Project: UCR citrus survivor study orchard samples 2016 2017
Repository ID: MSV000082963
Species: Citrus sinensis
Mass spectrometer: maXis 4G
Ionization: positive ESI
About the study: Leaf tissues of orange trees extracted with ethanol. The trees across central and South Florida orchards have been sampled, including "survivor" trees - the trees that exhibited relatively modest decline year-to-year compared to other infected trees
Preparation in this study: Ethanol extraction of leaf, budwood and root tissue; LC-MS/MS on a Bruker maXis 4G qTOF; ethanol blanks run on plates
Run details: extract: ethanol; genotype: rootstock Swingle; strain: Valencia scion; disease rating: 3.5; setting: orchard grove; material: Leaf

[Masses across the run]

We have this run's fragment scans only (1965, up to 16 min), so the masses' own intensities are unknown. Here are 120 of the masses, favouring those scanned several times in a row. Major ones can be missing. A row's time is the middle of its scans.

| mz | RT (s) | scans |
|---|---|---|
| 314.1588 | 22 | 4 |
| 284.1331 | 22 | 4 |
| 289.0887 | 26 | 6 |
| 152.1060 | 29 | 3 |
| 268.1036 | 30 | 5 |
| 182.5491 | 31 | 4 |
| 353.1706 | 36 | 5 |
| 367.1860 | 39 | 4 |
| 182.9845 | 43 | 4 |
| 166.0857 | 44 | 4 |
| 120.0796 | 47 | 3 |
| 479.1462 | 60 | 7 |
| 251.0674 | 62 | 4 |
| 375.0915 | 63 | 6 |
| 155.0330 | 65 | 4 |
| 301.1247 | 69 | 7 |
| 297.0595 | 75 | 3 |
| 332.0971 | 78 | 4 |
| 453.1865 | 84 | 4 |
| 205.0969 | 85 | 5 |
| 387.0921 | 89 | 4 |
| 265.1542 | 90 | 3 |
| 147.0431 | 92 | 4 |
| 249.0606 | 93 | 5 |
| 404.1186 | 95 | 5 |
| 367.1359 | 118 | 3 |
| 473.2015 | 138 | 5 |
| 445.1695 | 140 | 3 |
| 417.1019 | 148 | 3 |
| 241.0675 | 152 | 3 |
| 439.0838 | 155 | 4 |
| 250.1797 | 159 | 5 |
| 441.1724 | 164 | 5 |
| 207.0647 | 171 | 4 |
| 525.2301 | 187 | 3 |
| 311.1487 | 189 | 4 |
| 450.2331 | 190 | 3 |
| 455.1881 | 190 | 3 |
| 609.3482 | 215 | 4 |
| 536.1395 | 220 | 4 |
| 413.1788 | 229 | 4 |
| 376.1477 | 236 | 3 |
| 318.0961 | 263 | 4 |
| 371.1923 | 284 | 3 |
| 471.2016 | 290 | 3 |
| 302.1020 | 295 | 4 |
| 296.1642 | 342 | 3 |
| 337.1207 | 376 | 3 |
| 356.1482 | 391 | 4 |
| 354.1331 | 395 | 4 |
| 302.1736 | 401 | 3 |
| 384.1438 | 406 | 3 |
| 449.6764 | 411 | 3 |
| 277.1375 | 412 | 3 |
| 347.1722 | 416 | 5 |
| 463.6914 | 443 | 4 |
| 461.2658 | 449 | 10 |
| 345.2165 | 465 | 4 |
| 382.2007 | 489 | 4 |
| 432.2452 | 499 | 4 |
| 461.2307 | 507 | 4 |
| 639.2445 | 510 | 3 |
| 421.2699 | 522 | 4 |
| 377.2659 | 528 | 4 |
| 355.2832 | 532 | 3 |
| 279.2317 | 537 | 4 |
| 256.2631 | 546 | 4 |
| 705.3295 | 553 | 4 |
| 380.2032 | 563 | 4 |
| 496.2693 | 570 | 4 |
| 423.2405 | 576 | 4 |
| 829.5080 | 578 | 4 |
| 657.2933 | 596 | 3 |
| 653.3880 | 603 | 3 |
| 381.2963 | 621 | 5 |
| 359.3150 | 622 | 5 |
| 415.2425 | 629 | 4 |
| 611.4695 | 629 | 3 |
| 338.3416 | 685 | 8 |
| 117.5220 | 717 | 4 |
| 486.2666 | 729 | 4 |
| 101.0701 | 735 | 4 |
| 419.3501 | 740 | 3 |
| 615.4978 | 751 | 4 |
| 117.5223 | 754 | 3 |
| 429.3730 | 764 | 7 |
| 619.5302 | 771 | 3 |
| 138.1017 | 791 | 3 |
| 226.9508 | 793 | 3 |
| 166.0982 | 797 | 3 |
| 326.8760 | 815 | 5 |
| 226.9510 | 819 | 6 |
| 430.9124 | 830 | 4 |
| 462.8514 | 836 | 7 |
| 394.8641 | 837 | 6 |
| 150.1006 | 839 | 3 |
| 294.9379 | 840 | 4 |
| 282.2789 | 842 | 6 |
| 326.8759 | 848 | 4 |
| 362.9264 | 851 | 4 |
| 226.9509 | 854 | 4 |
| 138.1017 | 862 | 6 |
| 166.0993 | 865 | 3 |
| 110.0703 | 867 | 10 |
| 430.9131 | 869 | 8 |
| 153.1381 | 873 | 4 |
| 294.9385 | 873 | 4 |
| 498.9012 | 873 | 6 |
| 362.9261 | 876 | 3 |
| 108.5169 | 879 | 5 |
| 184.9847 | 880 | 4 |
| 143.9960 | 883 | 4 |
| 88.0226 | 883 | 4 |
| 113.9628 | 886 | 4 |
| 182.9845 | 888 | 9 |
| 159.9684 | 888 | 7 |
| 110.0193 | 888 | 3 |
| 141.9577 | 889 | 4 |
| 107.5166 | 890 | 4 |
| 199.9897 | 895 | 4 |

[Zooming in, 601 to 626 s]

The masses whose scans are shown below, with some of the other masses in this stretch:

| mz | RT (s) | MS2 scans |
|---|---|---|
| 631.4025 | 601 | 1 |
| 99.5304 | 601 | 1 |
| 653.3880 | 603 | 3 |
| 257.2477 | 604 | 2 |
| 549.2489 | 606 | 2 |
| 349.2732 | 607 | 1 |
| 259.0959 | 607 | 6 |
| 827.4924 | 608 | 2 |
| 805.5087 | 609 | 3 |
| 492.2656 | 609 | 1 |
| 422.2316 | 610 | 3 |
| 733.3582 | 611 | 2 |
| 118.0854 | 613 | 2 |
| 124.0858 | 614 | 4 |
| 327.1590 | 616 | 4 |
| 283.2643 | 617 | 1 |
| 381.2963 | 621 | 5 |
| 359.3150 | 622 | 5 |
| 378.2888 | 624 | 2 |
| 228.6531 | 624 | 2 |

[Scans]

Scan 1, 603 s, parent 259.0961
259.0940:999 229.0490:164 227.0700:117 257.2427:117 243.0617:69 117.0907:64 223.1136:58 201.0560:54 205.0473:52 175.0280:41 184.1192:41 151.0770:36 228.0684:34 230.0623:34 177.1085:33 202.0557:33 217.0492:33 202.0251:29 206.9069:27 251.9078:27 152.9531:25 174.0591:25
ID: C15H15O4+; most likely C15H14O4 as [M+H]+. No structure assigned.

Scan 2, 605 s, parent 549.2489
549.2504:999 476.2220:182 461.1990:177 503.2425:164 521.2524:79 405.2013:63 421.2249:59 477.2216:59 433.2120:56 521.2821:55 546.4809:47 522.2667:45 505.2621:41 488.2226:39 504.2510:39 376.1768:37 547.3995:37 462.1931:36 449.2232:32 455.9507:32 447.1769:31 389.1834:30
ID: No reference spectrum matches. No confident formula. Precursor loses CO to 521.2524, CO2 to 505.2621, CH2O2 to 503.2425.

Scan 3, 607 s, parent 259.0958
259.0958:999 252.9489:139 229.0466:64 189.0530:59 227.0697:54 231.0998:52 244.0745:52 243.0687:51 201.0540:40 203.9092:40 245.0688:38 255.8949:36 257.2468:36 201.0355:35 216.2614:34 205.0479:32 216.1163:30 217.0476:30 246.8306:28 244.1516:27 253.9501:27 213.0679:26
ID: C15H15O4+; most likely C15H14O4 as [M+H]+. No structure assigned.

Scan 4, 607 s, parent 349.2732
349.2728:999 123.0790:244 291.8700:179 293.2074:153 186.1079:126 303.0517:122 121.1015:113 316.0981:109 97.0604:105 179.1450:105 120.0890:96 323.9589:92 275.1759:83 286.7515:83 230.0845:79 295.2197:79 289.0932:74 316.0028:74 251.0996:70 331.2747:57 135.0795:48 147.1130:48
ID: Ion formula probably C22H37O3+. This spectrum alone may not be enough to confirm it.

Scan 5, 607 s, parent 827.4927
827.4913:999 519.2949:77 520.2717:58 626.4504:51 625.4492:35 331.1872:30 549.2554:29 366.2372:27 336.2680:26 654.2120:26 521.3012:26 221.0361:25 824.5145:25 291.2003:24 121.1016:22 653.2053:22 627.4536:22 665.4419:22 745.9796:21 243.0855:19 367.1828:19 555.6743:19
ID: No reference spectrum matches. No confident formula. Precursor loses C6H10O5 to 665.4419. Small ions: 121.1016 C9H13+.

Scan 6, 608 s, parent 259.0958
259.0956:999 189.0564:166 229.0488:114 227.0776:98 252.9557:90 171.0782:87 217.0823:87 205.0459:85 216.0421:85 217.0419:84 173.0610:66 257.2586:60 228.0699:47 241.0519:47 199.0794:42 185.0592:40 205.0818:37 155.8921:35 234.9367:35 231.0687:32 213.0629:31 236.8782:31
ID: Ion formula C15H15O4+; adduct and structure open. This scan alone may not settle the call.

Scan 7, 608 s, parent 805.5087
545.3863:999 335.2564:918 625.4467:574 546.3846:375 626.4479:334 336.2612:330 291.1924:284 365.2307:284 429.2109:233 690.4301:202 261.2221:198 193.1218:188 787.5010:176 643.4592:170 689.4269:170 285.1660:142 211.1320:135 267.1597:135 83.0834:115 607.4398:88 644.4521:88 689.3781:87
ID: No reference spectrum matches. No confident formula. Precursor loses H2O to 787.5010, C6H10O5 to 643.4592, C6H12O6 to 625.4467.

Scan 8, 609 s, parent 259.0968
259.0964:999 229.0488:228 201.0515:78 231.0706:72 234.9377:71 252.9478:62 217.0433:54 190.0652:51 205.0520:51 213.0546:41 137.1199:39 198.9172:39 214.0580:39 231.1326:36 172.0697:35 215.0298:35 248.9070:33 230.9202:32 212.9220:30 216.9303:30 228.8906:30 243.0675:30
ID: Ion formula probably C15H15O4+.

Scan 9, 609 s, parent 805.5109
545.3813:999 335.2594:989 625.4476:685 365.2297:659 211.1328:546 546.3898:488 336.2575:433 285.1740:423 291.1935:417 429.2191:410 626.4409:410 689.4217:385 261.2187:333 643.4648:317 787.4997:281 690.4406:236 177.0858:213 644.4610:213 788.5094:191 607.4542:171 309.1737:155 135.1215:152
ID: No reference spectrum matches. No confident formula. Precursor loses H2O to 787.4997, C6H12O6 to 625.4476.

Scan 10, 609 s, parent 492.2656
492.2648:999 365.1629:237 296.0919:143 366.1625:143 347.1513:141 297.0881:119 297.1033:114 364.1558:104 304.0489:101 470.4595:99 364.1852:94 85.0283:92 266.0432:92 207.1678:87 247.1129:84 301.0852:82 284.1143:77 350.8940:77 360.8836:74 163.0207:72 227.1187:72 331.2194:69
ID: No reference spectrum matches. No confident formula. Small ions: 85.0283 C4H5O2+.

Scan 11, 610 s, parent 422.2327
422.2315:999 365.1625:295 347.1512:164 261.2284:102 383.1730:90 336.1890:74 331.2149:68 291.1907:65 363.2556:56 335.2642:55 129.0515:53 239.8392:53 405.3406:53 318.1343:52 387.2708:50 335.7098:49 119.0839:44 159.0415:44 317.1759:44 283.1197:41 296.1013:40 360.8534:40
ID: Ion formula probably C26H32NO4+. This ion alone may not settle the call.

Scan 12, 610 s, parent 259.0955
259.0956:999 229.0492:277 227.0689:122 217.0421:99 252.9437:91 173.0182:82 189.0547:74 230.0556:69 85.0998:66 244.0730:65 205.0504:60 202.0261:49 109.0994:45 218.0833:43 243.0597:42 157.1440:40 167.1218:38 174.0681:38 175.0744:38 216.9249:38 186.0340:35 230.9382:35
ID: Ion formula probably C15H15O4+.

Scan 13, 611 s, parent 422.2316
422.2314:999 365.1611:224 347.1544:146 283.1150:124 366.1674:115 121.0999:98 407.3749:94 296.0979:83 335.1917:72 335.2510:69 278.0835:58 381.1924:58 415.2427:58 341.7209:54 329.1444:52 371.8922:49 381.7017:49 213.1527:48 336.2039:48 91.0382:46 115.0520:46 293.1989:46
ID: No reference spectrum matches. No confident formula. Precursor loses C4H8 to 366.1674. Small ions: 91.0382 C3H7O3+.

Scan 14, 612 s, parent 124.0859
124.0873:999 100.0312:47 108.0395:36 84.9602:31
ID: Ion formula probably C6H10N3+. This scan alone may not settle the call.

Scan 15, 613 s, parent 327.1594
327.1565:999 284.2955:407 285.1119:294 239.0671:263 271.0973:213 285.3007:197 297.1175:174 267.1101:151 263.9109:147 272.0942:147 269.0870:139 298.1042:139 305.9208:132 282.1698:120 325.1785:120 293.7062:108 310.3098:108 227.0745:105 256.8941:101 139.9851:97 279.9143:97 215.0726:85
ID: Ion formula C20H23O4+; adduct and structure open. This scan alone may not settle the call. Much of the strong signal is not assigned to this ion.

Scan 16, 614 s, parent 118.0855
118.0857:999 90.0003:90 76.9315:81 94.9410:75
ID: Ion formula probably C5H12NO2+. This scan alone may not settle the call.

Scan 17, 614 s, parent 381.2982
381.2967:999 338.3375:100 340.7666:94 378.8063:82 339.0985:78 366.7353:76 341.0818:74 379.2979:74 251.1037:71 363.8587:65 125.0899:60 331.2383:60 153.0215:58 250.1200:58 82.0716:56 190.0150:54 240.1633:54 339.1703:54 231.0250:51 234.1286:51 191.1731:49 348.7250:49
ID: Ion formula probably C23H41O4+. This scan alone may not settle the call.

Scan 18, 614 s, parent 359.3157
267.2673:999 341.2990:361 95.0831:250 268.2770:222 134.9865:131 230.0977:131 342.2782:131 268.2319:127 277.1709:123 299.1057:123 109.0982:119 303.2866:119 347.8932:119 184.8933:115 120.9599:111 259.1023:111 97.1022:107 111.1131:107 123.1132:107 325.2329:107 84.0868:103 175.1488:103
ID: Ion formula C21H43O4+; adduct and structure open. Much of the strong signal is not assigned to this ion.

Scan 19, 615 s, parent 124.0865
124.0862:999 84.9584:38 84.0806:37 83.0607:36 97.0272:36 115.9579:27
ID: Ion formula probably C6H10N3+.

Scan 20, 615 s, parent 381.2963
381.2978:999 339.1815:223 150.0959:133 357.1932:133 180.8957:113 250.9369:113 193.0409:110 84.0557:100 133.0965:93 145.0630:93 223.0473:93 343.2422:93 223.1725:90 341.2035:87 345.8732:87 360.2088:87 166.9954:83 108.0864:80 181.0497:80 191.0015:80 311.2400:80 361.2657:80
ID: Ion formula probably C23H41O4+. This scan alone may not settle the call.

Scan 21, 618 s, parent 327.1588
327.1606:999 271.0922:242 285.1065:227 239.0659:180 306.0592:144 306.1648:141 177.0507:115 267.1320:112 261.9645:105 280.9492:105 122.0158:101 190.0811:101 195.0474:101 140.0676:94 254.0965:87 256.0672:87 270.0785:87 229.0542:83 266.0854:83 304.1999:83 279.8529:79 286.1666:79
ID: Ion formula probably C20H23O4+. Much of the strong signal is not assigned to this ion.

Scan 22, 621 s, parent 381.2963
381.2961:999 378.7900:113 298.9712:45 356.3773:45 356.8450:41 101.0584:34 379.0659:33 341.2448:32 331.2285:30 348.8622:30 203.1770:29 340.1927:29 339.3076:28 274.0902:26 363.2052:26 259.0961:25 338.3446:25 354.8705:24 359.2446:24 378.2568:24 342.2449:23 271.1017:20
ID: Ion formula probably C23H41O4+. This scan alone may not settle the call.

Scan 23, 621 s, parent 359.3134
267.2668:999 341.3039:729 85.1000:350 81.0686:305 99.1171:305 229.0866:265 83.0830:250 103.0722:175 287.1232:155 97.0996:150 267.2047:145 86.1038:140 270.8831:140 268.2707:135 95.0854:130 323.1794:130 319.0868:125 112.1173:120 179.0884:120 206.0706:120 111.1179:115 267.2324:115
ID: A weak lead: MG 18:0, C21H42O4, [M+H]+. Confidence 0.52.
Fragment ions:
m/z 81.0686 C6H9+
m/z 85.1000 C6H13+
m/z 95.0854 C7H11+
m/z 99.1171 C7H15+
m/z 111.1179 C8H15+
m/z 267.2668 C18H35O+
m/z 341.3039 C21H41O3+

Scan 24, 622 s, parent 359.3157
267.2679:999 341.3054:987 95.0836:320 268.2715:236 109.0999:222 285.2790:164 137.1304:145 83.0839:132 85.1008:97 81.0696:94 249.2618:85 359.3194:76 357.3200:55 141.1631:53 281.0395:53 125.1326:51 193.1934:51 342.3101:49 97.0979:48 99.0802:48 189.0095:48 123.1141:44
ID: A weak lead: MG 18:0, C21H42O4, [M+H]+. Confidence 0.65.
Fragment ions:
m/z 81.0696 C6H9+
m/z 85.1008 C6H13+
m/z 99.0802 C6H11O+
m/z 109.0999 C8H13+
m/z 125.1326 C9H17+
m/z 141.1631 C10H21+
m/z 193.1934 C14H25+
m/z 267.2679 C18H35O+
m/z 285.2790 C18H37O2+
m/z 341.3054 C21H41O3+
m/z 359.3194 C21H43O4+ precursor

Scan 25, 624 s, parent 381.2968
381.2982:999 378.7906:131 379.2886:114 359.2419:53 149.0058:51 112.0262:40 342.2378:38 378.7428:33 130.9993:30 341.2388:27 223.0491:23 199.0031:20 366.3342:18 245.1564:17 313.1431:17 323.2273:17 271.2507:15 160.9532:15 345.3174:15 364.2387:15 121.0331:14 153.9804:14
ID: Elutes with scan 23, and the two masses fit one molecule, C21H42O4, as [M+H]+ there and [M+Na]+ here. So this ion is probably C21H42NaO4+.

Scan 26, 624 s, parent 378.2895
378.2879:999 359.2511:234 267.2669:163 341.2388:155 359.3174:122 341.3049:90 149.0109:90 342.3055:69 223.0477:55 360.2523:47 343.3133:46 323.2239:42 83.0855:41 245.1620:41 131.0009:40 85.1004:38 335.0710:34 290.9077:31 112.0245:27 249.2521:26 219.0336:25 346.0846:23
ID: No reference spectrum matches. No confident formula. Small ions: 85.1004 C6H13+, 83.0855 C6H11+.

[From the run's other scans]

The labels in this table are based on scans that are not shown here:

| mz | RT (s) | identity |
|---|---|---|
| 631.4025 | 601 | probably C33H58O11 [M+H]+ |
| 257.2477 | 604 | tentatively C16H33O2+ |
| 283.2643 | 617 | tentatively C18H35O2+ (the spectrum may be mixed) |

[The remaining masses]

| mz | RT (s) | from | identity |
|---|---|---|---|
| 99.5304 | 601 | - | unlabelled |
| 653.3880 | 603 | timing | probably [M+Na]+ of the molecule that gives 631.4025 (C33H58O11) |
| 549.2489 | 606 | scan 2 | unlabelled |
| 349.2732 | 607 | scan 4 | tentatively C22H37O3+ |
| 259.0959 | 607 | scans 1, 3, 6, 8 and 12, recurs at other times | probably C15H14O4 [M+H]+ (perhaps background, or a peak's tail) |
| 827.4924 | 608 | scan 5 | unlabelled |
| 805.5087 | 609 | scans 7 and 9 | unlabelled |
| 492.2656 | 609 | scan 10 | unlabelled |
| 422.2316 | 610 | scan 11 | tentatively C26H32NO4+ |
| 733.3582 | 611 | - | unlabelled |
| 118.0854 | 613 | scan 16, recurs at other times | tentatively C5H12NO2+ (perhaps background, or a peak's tail) |
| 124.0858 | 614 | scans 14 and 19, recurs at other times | tentatively C6H10N3+ (perhaps background, or a peak's tail) |
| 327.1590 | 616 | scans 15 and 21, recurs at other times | probably C20H23O4+ (the spectrum may be mixed) (perhaps background, or a peak's tail) |
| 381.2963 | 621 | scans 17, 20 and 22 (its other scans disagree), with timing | tentatively C23H41O4+, though it may just be [M+Na]+ of the molecule that gives 359.3150 (tentatively MG 18:0) |
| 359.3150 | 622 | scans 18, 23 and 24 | tentatively MG 18:0, C21H42O4 [M+H]+ |
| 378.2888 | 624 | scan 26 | unlabelled |
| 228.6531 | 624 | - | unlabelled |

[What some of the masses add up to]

- At 601 s, 2 masses probably come from one molecule, C33H58O11: 631.4025 [M+H]+ and 653.3880 [M+Na]+.